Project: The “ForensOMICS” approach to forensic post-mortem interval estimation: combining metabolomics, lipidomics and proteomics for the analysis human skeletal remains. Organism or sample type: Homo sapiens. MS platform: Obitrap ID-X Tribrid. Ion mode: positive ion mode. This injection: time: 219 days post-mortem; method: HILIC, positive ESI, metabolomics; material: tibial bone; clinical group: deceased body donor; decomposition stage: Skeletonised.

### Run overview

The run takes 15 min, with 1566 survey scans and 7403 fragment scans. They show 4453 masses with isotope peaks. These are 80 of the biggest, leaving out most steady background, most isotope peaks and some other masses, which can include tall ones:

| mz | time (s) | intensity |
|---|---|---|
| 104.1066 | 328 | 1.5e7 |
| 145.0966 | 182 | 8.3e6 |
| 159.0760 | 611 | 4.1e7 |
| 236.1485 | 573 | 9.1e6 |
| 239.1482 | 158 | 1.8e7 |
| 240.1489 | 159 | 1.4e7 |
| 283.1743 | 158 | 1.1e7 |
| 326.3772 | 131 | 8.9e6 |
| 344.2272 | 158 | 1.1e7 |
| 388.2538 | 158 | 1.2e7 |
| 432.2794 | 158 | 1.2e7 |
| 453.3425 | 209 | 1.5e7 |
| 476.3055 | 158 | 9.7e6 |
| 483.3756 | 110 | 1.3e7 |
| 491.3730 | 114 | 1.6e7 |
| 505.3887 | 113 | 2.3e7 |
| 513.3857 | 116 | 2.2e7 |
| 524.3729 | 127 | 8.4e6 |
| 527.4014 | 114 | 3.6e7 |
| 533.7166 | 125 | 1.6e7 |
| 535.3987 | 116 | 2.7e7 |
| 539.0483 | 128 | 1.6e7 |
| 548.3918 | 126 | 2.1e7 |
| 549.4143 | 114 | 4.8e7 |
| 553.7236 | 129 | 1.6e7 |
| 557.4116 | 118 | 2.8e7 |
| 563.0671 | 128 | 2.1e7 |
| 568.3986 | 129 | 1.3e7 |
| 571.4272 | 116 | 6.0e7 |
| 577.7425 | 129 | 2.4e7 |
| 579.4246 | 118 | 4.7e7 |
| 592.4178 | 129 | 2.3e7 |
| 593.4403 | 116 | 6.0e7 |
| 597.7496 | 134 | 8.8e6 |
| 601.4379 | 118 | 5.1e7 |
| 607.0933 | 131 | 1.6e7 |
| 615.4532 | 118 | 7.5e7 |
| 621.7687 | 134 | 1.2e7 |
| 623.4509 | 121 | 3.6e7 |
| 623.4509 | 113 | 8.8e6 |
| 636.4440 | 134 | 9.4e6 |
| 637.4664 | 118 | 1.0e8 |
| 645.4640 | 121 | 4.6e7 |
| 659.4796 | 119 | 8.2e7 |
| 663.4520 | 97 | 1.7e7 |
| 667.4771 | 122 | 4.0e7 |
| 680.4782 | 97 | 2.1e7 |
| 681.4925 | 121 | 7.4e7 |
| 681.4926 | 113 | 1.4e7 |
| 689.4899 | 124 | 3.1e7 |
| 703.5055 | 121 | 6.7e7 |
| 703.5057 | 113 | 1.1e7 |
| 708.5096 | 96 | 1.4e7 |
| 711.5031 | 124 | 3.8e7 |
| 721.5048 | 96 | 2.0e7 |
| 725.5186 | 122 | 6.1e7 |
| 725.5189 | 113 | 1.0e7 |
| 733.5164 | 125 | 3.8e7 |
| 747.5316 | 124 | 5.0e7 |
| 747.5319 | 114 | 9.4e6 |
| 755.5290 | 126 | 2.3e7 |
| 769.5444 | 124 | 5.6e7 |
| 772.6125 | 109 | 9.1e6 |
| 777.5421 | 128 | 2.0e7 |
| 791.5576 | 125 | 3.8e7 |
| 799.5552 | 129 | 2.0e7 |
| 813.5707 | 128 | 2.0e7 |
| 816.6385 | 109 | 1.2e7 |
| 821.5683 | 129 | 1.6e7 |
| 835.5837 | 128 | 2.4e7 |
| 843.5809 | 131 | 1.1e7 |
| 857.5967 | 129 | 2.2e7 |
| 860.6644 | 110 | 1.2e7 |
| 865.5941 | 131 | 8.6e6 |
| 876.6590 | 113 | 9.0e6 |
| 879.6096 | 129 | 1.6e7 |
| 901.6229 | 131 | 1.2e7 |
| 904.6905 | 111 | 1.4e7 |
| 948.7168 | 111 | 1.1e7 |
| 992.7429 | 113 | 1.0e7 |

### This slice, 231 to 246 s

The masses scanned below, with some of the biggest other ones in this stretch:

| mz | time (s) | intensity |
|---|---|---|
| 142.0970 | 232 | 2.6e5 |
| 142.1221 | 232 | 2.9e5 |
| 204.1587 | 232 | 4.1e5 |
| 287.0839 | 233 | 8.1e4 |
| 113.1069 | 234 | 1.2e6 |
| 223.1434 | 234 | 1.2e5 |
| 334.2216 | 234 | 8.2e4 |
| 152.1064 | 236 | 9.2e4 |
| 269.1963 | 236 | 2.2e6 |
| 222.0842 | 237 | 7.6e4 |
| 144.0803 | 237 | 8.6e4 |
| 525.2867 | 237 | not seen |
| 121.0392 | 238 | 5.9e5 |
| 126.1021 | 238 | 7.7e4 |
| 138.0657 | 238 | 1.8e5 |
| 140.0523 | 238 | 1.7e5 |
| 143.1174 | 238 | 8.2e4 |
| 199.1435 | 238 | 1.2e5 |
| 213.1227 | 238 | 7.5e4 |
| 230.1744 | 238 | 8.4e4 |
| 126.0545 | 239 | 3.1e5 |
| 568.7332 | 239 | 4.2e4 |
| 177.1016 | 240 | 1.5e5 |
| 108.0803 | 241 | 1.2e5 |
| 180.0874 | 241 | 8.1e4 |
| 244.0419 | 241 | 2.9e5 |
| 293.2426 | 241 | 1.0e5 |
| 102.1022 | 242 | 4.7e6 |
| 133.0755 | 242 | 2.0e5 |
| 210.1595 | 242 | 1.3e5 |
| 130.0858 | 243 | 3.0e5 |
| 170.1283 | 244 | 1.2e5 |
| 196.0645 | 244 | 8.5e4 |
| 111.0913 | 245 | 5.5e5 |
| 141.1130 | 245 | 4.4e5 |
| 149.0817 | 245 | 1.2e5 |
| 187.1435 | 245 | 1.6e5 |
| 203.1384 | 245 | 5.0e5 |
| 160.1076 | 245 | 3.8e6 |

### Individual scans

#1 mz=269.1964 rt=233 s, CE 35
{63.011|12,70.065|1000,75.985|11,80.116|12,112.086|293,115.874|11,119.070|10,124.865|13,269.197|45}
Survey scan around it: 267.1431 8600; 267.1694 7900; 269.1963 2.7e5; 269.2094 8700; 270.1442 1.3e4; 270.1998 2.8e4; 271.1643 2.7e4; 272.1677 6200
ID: Tentative composition C13H25N4O2+. This scan alone may not settle the call. Confidence 0.69.
Annotated peaks: m/z 70.065 C4H8N+; m/z 112.086 C5H10N3+; m/z 269.197 C13H25N4O2+ (precursor)

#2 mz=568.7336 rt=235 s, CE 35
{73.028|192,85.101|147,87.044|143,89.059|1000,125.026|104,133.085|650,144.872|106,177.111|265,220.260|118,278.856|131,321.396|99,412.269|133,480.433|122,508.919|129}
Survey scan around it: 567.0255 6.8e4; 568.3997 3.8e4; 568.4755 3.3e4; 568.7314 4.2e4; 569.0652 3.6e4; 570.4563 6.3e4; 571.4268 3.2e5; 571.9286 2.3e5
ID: Not annotated. The spectrum may be mixed.

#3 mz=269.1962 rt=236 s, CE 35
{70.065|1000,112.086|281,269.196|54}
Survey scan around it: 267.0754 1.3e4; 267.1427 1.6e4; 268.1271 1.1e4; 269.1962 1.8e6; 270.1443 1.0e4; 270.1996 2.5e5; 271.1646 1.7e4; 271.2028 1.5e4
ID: Tentative composition C13H25N4O2+. This scan alone may not settle the call. Confidence 0.69.
Annotated peaks: m/z 70.065 C4H8N+; m/z 112.086 C5H10N3+; m/z 269.196 C13H25N4O2+ (precursor)

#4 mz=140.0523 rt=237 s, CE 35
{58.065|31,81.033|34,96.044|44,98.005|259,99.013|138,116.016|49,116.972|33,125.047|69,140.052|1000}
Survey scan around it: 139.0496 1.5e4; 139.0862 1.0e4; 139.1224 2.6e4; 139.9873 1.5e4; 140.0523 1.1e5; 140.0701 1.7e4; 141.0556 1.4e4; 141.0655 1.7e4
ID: Tentative composition C7H10NS+. Confidence 0.70.
Annotated peaks: m/z 58.065 C3H8N+ loss of C4H2S; m/z 98.005 C4H4NS+ loss of C3H6; m/z 140.052 C7H10NS+ (precursor)

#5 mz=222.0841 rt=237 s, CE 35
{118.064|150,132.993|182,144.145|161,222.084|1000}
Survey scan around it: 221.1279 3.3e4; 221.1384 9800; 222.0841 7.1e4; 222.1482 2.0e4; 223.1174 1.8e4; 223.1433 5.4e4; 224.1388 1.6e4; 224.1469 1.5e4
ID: The ion is C8H13N3NaO3+. Another ion of the same compound would help confirm this.

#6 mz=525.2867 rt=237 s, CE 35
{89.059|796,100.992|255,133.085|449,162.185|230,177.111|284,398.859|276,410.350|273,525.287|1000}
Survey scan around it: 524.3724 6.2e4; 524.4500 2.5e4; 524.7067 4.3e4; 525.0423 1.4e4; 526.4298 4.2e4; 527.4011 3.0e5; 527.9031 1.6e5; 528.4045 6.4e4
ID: [M+Na]+ of C22H46O12, probably undecaethylene glycol, OCCOCCOCCOCCOCCOCCOCCOCCOCCOCCOCCO. Confidence 0.85. Likely class: Organooxygen compounds.
Candidates for C22H46O12 [M+Na]+, with the chance of each: 0.85 undecaethylene glycol, OCCOCCOCCOCCOCCOCCOCCOCCOCCOCCOCCO; 0.15 something else
Annotated peaks: m/z 89.059 C4H9O2+ from *CCOCCO; m/z 133.085 C6H13O3+ from *CCOCCOCCO; m/z 177.111 C8H17O4+ from *CCOCCOCCOCCO; m/z 525.287 C22H46NaO12+ (precursor)

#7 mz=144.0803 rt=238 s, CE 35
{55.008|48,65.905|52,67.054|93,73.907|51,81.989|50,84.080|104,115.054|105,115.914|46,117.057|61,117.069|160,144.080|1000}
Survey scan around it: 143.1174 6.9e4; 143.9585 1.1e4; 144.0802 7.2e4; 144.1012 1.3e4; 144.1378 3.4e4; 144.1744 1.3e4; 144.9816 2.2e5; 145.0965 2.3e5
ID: Tentative composition C10H10N+. Confidence 0.84.
Annotated peaks: m/z 67.054 C5H7+ loss of C5H3N; m/z 115.054 C9H7+ loss of CH3N; m/z 117.057 C8H7N+•; m/z 117.069 C9H9+ loss of HCN; m/z 144.080 C10H10N+ (precursor)

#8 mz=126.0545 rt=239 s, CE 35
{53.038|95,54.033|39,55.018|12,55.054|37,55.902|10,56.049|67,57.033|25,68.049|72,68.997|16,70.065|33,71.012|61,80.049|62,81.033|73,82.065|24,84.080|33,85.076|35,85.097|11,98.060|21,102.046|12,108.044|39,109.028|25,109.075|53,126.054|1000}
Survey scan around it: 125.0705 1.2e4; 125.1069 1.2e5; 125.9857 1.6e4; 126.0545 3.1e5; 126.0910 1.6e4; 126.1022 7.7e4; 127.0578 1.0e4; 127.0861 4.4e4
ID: Likely formula C6H7NO2 ([M+H]+, ion C6H8NO2+). Confidence 0.96.
Candidates for C6H7NO2 [M+H]+, with the chance of each: 0.06 2-methyl-4H-1,4-oxazepin-5-one, CC1=CNC(=O)C=CO1; 0.04 Cc1occc(=O)c1N (in silico); 0.03 Cc1c(N)occc1=O (in silico); 0.87 something else
Annotated peaks: m/z 53.038 C4H5+ loss of C2H3NO2; m/z 54.033 C3H4N+ loss of C3H4O2; m/z 55.018 C3H3O+ loss of C3H5NO; m/z 55.054 C4H7+ loss of C2HNO2; m/z 56.049 C3H6N+ loss of C3H2O2; m/z 57.033 C3H5O+ loss of C3H3NO; m/z 68.049 C4H6N+ loss of C2H2O2; m/z 68.997 C3HO2+ loss of C3H7N; m/z 70.065 C4H8N+ loss of C2O2; m/z 71.012 C3H3O2+ loss of C3H5N; m/z 80.049 C5H6N+ loss of CH2O2; m/z 81.033 C5H5O+ loss of CH3NO; m/z 82.065 C5H8N+ loss of CO2; m/z 98.060 C5H8NO+ loss of CO; m/z 108.044 C6H6NO+ loss of H2O; m/z 109.028 C6H5O2+ loss of NH3; m/z 126.054 C6H8NO2+ (precursor)

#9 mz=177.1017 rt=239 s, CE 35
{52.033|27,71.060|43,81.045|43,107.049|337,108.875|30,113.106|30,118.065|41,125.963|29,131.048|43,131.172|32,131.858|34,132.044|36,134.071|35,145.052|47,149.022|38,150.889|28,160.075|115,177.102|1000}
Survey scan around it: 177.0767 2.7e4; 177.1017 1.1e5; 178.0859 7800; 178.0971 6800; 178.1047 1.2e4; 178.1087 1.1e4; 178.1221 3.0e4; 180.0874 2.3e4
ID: Likely formula C10H12N2O ([M+H]+, ion C10H13N2O+). Confidence 0.72.
Annotated peaks: m/z 71.060 C3H7N2+; m/z 81.045 C4H5N2+ loss of C6H8O; m/z 107.049 C7H7O+ loss of C3H6N2; m/z 118.065 C8H8N+ loss of C2H5NO; m/z 131.048 C9H7O+ loss of CH6N2; m/z 132.044 C8H6NO+ loss of C2H7N; m/z 145.052 C9H7NO+•; m/z 160.075 C10H10NO+ loss of NH3; m/z 177.102 C10H13N2O+ (precursor)

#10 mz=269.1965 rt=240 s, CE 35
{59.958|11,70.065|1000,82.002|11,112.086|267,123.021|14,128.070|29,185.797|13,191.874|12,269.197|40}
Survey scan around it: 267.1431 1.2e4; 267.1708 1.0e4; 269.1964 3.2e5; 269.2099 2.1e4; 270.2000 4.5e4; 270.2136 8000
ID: Tentative composition C13H25N4O2+. This scan alone may not settle the call. Confidence 0.69.
Annotated peaks: m/z 70.065 C4H8N+; m/z 112.086 C5H10N3+; m/z 269.197 C13H25N4O2+ (precursor)

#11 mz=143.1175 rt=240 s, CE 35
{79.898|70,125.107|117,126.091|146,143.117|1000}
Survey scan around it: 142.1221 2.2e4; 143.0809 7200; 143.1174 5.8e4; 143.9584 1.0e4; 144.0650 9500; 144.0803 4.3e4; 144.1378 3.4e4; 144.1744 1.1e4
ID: Likely formula C7H14N2O ([M+H]+, ion C7H15N2O+). Confidence 0.78.
Annotated peaks: m/z 125.107 C7H13N2+ loss of H2O; m/z 126.091 C7H12NO+ loss of NH3; m/z 143.117 C7H15N2O+ (precursor)

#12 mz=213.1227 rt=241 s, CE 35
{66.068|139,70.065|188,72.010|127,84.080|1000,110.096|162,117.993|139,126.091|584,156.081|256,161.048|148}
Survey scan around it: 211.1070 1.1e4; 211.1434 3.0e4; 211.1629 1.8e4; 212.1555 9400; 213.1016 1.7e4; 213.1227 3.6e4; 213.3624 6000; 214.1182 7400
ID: Likely formula C10H16N2O3 ([M+H]+, ion C10H17N2O3+). Confidence 0.70.
Candidates, with the chance of each: 0.12 Pro-Pro, O=C(O)C1CCCN1C(=O)C1CCCN1 as [M+H]+; 0.03 N,N'-Diacetyl-lysine, CC(=O)NCCCCC(NC(C)=O)C(=O)O as [M+H-H2O]+; 0.85 something else
Annotated peaks: m/z 70.065 C4H8N+; m/z 84.080 C5H10N+; m/z 110.096 C7H12N+; m/z 126.091 C7H12NO+ loss of C3H5NO2

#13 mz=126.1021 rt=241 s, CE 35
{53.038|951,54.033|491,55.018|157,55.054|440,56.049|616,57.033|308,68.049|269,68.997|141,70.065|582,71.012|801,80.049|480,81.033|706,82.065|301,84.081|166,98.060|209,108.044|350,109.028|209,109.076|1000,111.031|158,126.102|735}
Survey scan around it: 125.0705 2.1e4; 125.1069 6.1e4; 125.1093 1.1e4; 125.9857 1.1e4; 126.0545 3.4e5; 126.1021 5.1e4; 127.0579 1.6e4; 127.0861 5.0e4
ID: Likely formula C6H11N3 ([M+H]+, ion C6H12N3+). Confidence 0.85. The spectrum may be mixed.
Annotated peaks: m/z 53.038 C4H5+ loss of C2H7N3; m/z 54.033 C3H4N+ loss of C3H8N2; m/z 55.054 C4H7+ loss of C2H5N3; m/z 56.049 C3H6N+ loss of C3H6N2; m/z 68.049 C4H6N+ loss of C2H6N2; m/z 70.065 C4H8N+ loss of C2H4N2; m/z 80.049 C5H6N+ loss of CH6N2; m/z 82.065 C5H8N+ loss of CH4N2; m/z 84.081 C5H10N+ loss of CH2N2; m/z 109.076 C6H9N2+ loss of NH3; m/z 126.102 C6H12N3+ (precursor)

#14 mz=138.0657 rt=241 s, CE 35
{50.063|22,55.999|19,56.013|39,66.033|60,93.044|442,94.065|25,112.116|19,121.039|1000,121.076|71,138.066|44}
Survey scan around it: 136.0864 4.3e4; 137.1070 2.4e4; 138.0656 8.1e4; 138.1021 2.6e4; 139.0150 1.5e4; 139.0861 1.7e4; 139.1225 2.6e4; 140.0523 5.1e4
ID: The ion is C6H8N3O+. Confidence 1.00.
Annotated peaks: m/z 66.033 C4H4N+ loss of C2H4N2O; m/z 93.044 C5H5N2+ loss of CH3NO; m/z 121.039 C6H5N2O+ loss of NH3; m/z 138.066 C6H8N3O+ (precursor)

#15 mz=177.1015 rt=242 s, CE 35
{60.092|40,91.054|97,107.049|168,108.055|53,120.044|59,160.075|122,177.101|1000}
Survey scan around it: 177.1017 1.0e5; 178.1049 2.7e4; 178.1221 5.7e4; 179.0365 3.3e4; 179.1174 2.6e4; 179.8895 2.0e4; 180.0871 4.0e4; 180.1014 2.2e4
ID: The ion is C10H13N2O+. Confidence 0.98.
Annotated peaks: m/z 91.054 C7H7+ loss of C3H6N2O; m/z 107.049 C7H7O+ loss of C3H6N2; m/z 120.044 C7H6NO+ loss of C3H7N; m/z 160.075 C10H10NO+ loss of NH3; m/z 177.101 C10H13N2O+ (precursor)

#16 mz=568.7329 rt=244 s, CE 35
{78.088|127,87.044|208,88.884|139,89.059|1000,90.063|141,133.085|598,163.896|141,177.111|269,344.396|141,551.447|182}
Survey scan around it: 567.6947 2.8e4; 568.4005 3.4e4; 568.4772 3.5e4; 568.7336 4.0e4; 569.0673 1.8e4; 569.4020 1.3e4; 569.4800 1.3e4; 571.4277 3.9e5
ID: No annotation. The spectrum may be mixed.

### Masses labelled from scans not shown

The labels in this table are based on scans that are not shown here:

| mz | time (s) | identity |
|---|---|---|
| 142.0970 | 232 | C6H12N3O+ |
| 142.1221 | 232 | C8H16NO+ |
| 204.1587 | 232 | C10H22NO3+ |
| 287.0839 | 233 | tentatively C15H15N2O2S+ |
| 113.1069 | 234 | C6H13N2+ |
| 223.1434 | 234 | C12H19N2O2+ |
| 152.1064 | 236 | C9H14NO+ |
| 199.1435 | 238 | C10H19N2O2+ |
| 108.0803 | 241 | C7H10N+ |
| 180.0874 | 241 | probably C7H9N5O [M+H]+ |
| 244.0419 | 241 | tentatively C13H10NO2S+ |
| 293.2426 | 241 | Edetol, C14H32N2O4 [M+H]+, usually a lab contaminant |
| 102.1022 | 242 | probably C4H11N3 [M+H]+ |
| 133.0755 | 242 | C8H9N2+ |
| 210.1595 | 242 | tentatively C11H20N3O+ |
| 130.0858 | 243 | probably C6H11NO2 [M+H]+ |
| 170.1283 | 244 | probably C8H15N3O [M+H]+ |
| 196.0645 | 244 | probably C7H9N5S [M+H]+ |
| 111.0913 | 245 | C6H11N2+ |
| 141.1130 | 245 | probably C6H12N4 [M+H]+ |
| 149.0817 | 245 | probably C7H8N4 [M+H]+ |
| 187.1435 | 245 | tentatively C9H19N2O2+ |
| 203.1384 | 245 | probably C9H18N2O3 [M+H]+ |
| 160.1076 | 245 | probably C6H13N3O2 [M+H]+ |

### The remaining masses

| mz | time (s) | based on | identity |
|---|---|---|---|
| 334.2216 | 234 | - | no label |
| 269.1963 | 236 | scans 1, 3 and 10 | tentatively C13H25N4O2+ |
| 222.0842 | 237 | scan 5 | probably C8H13N3NaO3+ |
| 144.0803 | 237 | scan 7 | tentatively C10H10N+ |
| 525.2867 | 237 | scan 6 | likely undecaethylene glycol, C22H46O12 [M+Na]+, usually a lab contaminant (not in the survey scan, so doubtful) |
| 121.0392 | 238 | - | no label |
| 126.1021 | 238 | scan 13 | probably C6H11N3 [M+H]+ (the spectrum may be mixed) |
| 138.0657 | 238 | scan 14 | C6H8N3O+ |
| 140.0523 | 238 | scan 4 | tentatively C7H10NS+ |
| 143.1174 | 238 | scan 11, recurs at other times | probably C7H14N2O [M+H]+ (perhaps background, or a peak's tail) |
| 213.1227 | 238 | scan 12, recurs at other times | probably C10H16N2O3 [M+H]+ (perhaps background, or a peak's tail) |
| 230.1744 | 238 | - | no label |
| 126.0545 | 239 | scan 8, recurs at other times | probably C6H7NO2 [M+H]+ (perhaps background, or a peak's tail) |
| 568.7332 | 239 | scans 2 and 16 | no label |
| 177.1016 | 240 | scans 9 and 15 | probably C10H12N2O [M+H]+ |